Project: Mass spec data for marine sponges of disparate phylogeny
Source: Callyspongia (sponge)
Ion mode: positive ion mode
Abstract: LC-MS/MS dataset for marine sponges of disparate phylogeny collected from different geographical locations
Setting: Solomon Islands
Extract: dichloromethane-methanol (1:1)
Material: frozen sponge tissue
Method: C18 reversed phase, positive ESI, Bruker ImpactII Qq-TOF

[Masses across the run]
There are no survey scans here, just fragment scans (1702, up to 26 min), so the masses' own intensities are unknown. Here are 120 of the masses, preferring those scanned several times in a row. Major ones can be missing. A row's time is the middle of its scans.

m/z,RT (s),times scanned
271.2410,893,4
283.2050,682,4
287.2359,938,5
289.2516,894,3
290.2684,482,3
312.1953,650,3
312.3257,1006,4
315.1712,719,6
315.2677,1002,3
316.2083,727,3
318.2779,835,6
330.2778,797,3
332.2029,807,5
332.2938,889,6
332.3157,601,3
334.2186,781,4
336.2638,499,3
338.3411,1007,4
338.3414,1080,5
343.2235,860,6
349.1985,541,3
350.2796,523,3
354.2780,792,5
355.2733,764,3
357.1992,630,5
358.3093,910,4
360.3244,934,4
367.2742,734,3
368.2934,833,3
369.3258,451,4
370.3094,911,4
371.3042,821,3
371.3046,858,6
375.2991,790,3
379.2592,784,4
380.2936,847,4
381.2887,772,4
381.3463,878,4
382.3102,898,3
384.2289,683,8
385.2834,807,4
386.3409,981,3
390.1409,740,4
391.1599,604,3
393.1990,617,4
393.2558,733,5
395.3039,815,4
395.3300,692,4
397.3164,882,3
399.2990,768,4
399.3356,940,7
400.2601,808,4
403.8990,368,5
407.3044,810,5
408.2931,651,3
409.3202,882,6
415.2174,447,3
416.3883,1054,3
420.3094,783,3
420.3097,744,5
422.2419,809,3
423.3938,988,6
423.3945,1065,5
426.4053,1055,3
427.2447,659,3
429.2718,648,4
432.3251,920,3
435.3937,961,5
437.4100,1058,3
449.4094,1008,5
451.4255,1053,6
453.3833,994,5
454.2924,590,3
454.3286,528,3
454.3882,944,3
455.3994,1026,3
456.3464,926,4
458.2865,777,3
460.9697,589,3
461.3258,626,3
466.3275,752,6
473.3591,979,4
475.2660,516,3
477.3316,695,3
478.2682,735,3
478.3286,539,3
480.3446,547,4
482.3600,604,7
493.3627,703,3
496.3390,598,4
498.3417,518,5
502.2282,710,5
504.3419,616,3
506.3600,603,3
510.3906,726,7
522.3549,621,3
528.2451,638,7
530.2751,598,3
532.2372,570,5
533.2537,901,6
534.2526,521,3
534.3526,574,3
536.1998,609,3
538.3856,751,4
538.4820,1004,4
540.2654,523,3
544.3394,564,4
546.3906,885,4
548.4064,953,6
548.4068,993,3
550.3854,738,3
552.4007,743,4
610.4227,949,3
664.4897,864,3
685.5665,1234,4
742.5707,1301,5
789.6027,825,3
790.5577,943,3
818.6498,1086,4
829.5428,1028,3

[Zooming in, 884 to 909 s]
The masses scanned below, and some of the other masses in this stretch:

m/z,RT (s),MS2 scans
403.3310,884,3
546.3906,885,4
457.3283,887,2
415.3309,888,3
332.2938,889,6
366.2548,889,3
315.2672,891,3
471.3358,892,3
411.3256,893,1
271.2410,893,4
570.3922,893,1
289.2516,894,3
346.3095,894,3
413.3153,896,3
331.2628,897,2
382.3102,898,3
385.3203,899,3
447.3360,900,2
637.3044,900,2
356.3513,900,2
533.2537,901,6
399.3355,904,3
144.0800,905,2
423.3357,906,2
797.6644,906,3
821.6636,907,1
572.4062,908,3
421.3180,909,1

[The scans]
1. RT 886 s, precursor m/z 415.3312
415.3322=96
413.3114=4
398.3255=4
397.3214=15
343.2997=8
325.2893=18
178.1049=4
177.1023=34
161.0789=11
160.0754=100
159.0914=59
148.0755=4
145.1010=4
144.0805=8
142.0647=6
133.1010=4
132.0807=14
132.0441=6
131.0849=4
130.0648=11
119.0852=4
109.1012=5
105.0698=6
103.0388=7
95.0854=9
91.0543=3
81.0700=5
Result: Likely C16 0 N-Acyl Serotonin, CCCCCCCCCCCCCCCC(=O)NCCc1c[nH]c2ccc(O)cc12 or a close isomer (C26H42N2O2, [M+H]+).
Chance of each structure for C26H42N2O2 [M+H]+:
- 38% C16 0 N-Acyl Serotonin, CCCCCCCCCCCCCCCC(=O)NCCc1c[nH]c2ccc(O)cc12
- 6% N-[2-(1-hydroxyindol-3-yl)ethyl]hexadecanamide, CCCCCCCCCCCCCCCC(=O)NCCc1cn(O)c2ccccc12
- 56% something else
Peaks:
- 81.0700: C6H9+
- 95.0854: C7H11+
- 105.0698: C8H9+
- 109.1012: C8H13+
- 119.0852: C9H11+
- 130.0648: C9H8N+
- 131.0849: C10H11+
- 132.0441: C8H6NO+
- 132.0807: C9H10N+
- 142.0647: C10H8N+
- 144.0805: C10H10N+
- 159.0914: C10H11N2+
- 160.0754: C10H10NO+
- 177.1023: C10H13N2O+
- 325.2893: C24H37+ (C2H6N2O2 lost)
- 343.2997: C24H39O+ (C2H4N2O lost)
- 397.3214: C26H41N2O+ (H2O lost)
- 415.3322: C26H43N2O2+ precursor

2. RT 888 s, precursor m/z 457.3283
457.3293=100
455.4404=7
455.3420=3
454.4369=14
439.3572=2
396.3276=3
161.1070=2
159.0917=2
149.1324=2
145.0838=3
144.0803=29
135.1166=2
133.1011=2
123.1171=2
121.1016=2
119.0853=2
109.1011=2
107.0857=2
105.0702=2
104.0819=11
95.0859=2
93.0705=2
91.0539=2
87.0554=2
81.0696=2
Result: Small ions: 161.1070 C10H13N2+, 149.1324 C11H17+, 144.0803 C10H10N+, 135.1166 C10H15+, 133.1011 C10H13+, 123.1171 C9H15+, 121.1016 C9H13+, 119.0853 C9H11+, 109.1011 C8H13+, 107.0857 C8H11+, 105.0702 C8H9+, 104.0819 C3H10N3O+, 95.0859 C7H11+, 93.0705 C7H9+, 91.0539 C7H7+, 87.0554 C3H7N2O+, 81.0696 C6H9+.

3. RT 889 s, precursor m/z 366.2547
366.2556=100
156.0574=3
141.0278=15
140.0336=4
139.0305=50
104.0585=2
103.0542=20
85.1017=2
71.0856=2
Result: Composition C22H37ClNO+; not identified further. Class: Benzene and substituted derivatives.
Peaks:
- 71.0856: C5H11+
- 85.1017: C6H13+
- 103.0542: C8H7+
- 139.0305: C8H8Cl+
- 156.0574: C8H11ClN+
- 366.2556: C22H37ClNO+ precursor

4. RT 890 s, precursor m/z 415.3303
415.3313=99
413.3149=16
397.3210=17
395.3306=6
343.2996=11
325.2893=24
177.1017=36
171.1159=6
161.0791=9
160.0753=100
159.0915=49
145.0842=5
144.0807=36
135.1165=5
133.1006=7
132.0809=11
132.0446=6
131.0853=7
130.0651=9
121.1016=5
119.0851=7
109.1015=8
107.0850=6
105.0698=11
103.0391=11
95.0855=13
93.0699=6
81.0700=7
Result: Likely C16 0 N-Acyl Serotonin, CCCCCCCCCCCCCCCC(=O)NCCc1c[nH]c2ccc(O)cc12 or a close isomer (C26H42N2O2, [M+H]+).
Chance of each structure for C26H42N2O2 [M+H]+:
- 37% C16 0 N-Acyl Serotonin, CCCCCCCCCCCCCCCC(=O)NCCc1c[nH]c2ccc(O)cc12
- 6% N-[2-(1-hydroxyindol-3-yl)ethyl]hexadecanamide, CCCCCCCCCCCCCCCC(=O)NCCc1cn(O)c2ccccc12
- 57% something else
Peaks:
- 81.0700: C6H9+
- 93.0699: C7H9+
- 95.0855: C7H11+
- 105.0698: C8H9+
- 107.0850: C8H11+
- 109.1015: C8H13+
- 119.0851: C9H11+
- 121.1016: C9H13+
- 130.0651: C9H8N+
- 131.0853: C10H11+
- 132.0446: C8H6NO+
- 132.0809: C9H10N+
- 133.1006: C10H13+
- 135.1165: C10H15+
- 144.0807: C10H10N+
- 159.0915: C10H11N2+
- 160.0753: C10H10NO+
- 171.1159: C13H15+
- 177.1017: C10H13N2O+
- 325.2893: C24H37+ (C2H6N2O2 lost)
- 343.2996: C24H39O+ (C2H4N2O lost)
- 397.3210: C26H41N2O+ (H2O lost)
- 415.3313: C26H43N2O2+ precursor

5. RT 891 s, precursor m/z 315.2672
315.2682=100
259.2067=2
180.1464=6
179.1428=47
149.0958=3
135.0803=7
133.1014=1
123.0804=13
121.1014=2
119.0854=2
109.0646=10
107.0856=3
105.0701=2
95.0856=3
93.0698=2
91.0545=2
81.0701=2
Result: Composition C22H35O+; not identified further.
Chance of each structure for C22H34O [M+H]+:
- 11% CCCCCC1=CC2=C(C(C)C1)C1C=C(C)CCC1C(C)(C)O2
- 11% CC(C)=CCCC(C)=CCC1CC(CC=C(C)C)C(C)=CC1=O
- 78% something else
Peaks:
- 81.0701: C6H9+
- 91.0545: C7H7+
- 93.0698: C7H9+
- 95.0856: C7H11+
- 105.0701: C8H9+
- 107.0856: C8H11+
- 109.0646: C7H9O+
- 119.0854: C9H11+
- 123.0804: C8H11O+
- 135.0803: C9H11O+
- 149.0958: C10H13O+
- 179.1428: C12H19O+
- 259.2067: C18H27O+ (C4H8 lost)
- 315.2682: C22H35O+ precursor

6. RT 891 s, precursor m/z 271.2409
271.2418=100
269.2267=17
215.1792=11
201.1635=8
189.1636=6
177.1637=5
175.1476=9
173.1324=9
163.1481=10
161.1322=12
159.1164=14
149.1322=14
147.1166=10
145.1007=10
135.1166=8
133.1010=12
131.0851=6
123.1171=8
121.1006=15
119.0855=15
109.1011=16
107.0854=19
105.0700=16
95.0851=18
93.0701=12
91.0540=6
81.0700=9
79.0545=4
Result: Composition C20H31+; not identified further.
Peaks:
- 79.0545: C6H7+
- 81.0700: C6H9+
- 91.0540: C7H7+
- 93.0701: C7H9+
- 95.0851: C7H11+
- 105.0700: C8H9+
- 107.0854: C8H11+
- 109.1011: C8H13+
- 119.0855: C9H11+
- 121.1006: C9H13+
- 123.1171: C9H15+
- 131.0851: C10H11+
- 133.1010: C10H13+
- 135.1166: C10H15+
- 145.1007: C11H13+
- 147.1166: C11H15+
- 149.1322: C11H17+
- 159.1164: C12H15+
- 161.1322: C12H17+
- 163.1481: C12H19+
- 173.1324: C13H17+ (C7H14 lost)
- 175.1476: C13H19+ (C7H12 lost)
- 177.1637: C13H21+ (C7H10 lost)
- 189.1636: C14H21+ (C6H10 lost)
- 201.1635: C15H21+ (C5H10 lost)
- 215.1792: C16H23+ (C4H8 lost)
- 271.2418: C20H31+ precursor

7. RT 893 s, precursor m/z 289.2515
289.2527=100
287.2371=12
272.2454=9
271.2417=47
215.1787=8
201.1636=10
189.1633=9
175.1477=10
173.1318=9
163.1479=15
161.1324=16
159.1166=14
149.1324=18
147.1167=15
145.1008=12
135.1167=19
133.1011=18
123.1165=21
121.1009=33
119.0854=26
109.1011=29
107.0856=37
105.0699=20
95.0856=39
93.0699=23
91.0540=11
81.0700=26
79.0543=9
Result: Composition C20H33O+; not identified further.
Peaks:
- 79.0543: C6H7+
- 81.0700: C6H9+
- 91.0540: C7H7+
- 93.0699: C7H9+
- 95.0856: C7H11+
- 105.0699: C8H9+
- 107.0856: C8H11+
- 109.1011: C8H13+
- 119.0854: C9H11+
- 121.1009: C9H13+
- 123.1165: C9H15+
- 133.1011: C10H13+
- 135.1167: C10H15+
- 145.1008: C11H13+
- 147.1167: C11H15+
- 149.1324: C11H17+
- 159.1166: C12H15+
- 161.1324: C12H17+
- 163.1479: C12H19+
- 173.1318: C13H17+
- 175.1477: C13H19+
- 189.1633: C14H21+
- 201.1636: C15H21+ (C5H12O lost)
- 215.1787: C16H23+ (C4H10O lost)
- 271.2417: C20H31+ (H2O lost)
- 289.2527: C20H33O+ precursor

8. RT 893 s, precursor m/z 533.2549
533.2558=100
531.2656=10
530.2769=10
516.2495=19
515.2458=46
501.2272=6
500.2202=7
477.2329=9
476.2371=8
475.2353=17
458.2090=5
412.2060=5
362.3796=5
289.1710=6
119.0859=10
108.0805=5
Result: Likely formula C33H32N4O3 ([M+H]+, ion C33H33N4O3+). Class: Tetrapyrroles and derivatives. This scan alone may not settle the call.
Peaks:
- 108.0805: C7H10N+
- 119.0859: C9H11+
- 289.1710: C20H21N2+
- 412.2060: C31H26N+
- 458.2090: C32H28NO2+ (CH5N3O lost)
- 475.2353: C32H31N2O2+ (CH2N2O lost)
- 500.2202: C32H28N4O2+•
- 501.2272: C32H29N4O2+ (CH4O lost)
- 515.2458: C33H31N4O2+ (H2O lost)
- 533.2558: C33H33N4O3+ precursor

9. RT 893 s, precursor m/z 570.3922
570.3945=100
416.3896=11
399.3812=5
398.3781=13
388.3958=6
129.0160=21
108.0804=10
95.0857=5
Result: Small ions: 108.0804 C7H10N+, 95.0857 C7H11+.

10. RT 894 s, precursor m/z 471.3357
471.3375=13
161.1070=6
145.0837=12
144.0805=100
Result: Composition C32H43N2O+; not identified further. Class: Indoles and derivatives.
Peaks:
- 144.0805: C10H10N+
- 161.1070: C10H13N2+
- 471.3375: C32H43N2O+ precursor

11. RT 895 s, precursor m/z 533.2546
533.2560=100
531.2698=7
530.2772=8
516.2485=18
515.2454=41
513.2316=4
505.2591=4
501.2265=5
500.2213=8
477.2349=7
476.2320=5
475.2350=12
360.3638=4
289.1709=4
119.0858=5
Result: Likely formula C33H32N4O3 ([M+H]+, ion C33H33N4O3+). This scan alone may not settle the call.
Peaks:
- 119.0858: C9H11+
- 289.1709: C20H21N2+
- 475.2350: C32H31N2O2+ (CH2N2O lost)
- 476.2320: C31H30N3O2+ (C2H3NO lost)
- 500.2213: C32H28N4O2+•
- 501.2265: C32H29N4O2+ (CH4O lost)
- 505.2591: C32H33N4O2+ (CO lost)
- 515.2454: C33H31N4O2+ (H2O lost)
- 533.2560: C33H33N4O3+ precursor

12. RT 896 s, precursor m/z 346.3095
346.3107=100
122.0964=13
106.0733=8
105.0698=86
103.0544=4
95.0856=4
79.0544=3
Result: Likely formula C23H39NO ([M+H]+, ion C23H40NO+).
Chance of each structure for C23H39NO [M+H]+:
- 5% N-(2-phenylethyl)pentadecanamide, CCCCCCCCCCCCCCC(=O)NCCc1ccccc1
- 95% something else
Peaks:
- 95.0856: C7H11+
- 103.0544: C8H7+
- 105.0698: C8H9+
- 122.0964: C8H12N+
- 346.3107: C23H40NO+ precursor

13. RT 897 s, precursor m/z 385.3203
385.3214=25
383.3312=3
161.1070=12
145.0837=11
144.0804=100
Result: Likely formula C25H40N2O ([M+H]+, ion C25H41N2O+).
Peaks:
- 144.0804: C10H10N+
- 161.1070: C10H13N2+
- 385.3214: C25H41N2O+ precursor

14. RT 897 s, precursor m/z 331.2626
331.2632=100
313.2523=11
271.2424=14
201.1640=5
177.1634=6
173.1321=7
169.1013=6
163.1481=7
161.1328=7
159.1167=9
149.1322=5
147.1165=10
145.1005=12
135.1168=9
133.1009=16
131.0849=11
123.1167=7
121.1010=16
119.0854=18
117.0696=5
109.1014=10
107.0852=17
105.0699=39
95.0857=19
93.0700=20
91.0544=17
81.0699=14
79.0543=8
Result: Composition C22H35O2+; not identified further.
Peaks:
- 79.0543: C6H7+
- 81.0699: C6H9+
- 91.0544: C7H7+
- 93.0700: C7H9+
- 95.0857: C7H11+
- 105.0699: C8H9+
- 107.0852: C8H11+
- 109.1014: C8H13+
- 117.0696: C9H9+
- 119.0854: C9H11+
- 121.1010: C9H13+
- 123.1167: C9H15+
- 131.0849: C10H11+
- 133.1009: C10H13+
- 135.1168: C10H15+
- 145.1005: C11H13+
- 147.1165: C11H15+
- 149.1322: C11H17+
- 159.1167: C12H15+
- 161.1328: C12H17+
- 163.1481: C12H19+
- 169.1013: C13H13+
- 173.1321: C13H17+
- 177.1634: C13H21+
- 201.1640: C15H21+
- 271.2424: C20H31+ (C2H4O2 lost)
- 313.2523: C22H33O+ (H2O lost)
- 331.2632: C22H35O2+ precursor

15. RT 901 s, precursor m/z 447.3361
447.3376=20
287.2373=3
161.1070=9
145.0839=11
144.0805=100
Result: Likely formula C30H42N2O ([M+H]+, ion C30H43N2O+).
Peaks:
- 144.0805: C10H10N+
- 161.1070: C10H13N2+

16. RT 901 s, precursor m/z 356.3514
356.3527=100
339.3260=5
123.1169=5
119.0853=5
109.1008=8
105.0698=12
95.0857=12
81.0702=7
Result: Composition C22H46NO2+; not identified further.
Peaks:
- 81.0702: C6H9+
- 95.0857: C7H11+
- 105.0698: C8H9+
- 109.1008: C8H13+
- 119.0853: C9H11+
- 123.1169: C9H15+
- 339.3260: C22H43O2+ (NH3 lost)
- 356.3527: C22H46NO2+ precursor

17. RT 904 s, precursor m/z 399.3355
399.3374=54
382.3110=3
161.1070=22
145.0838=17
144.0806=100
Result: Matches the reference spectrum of N-Palmitoyltryptamine. Formula C26H42N2O, ion [M+H]+, structure CCCCCCCCCCCCCCCC(=O)NCCc1c[nH]c2ccccc12. Chain isomers are possible.
Peaks:
- 144.0806: C10H10N+
- 161.1070: C10H13N2+
- 382.3110: C26H40NO+ (NH3 lost)
- 399.3374: C26H43N2O+ precursor

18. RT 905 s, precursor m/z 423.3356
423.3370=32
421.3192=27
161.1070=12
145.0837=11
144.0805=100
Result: Composition C28H43N2O+; not identified further.
Peaks:
- 144.0805: C10H10N+
- 161.1070: C10H13N2+
- 423.3370: C28H43N2O+ precursor

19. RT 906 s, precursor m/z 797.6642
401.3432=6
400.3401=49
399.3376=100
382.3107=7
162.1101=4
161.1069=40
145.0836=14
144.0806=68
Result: Appears at about the same time as scan 17, and together they fit one molecule, C26H42N2O, as [M+H]+ there and [2M+H]+ here. That would make the ion C52H85N4O2+.
Peaks:
- 144.0806: C10H10N+
- 161.1069: C10H13N2+
- 382.3107: C26H40NO+
- 399.3376: C26H43N2O+

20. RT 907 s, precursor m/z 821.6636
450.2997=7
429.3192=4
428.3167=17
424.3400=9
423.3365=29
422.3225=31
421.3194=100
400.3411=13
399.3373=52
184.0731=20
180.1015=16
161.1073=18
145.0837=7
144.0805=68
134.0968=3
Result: Small ions: 161.1073 C10H13N2+, 144.0805 C10H10N+.

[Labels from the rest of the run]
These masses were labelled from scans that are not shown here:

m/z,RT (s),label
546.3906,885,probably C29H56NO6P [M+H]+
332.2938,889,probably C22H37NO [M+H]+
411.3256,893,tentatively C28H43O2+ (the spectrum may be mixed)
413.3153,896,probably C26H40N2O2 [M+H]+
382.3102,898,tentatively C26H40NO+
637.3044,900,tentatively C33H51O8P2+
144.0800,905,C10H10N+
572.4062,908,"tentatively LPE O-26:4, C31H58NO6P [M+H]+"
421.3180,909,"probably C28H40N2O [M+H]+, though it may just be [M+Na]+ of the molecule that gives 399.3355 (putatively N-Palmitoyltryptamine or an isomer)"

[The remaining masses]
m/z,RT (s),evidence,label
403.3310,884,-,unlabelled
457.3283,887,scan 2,unlabelled
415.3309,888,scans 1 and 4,"likely C16 0 N-Acyl Serotonin or an isomer, C26H42N2O2 [M+H]+"
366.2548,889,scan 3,C22H37ClNO+
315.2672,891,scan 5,C22H35O+
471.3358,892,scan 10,C32H43N2O+
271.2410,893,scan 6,C20H31+
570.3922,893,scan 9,unlabelled
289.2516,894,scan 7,C20H33O+
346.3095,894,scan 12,probably C23H39NO [M+H]+
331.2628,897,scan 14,C22H35O2+
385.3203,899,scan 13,probably C25H40N2O [M+H]+
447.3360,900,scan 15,probably C30H42N2O [M+H]+
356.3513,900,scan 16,C22H46NO2+
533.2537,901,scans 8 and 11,probably C33H32N4O3 [M+H]+
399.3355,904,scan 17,"putatively N-Palmitoyltryptamine or an isomer, C26H42N2O [M+H]+"
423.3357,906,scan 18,C28H43N2O+
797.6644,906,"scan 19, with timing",probably [2M+H]+ of the molecule that gives 399.3355 (putatively N-Palmitoyltryptamine or an isomer)
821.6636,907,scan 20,unlabelled

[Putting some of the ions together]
- At 904 s, 2 masses probably come from one molecule, putatively N-Palmitoyltryptamine or an isomer (C26H42N2O): 399.3355 [M+H]+ and 797.6644 [2M+H]+.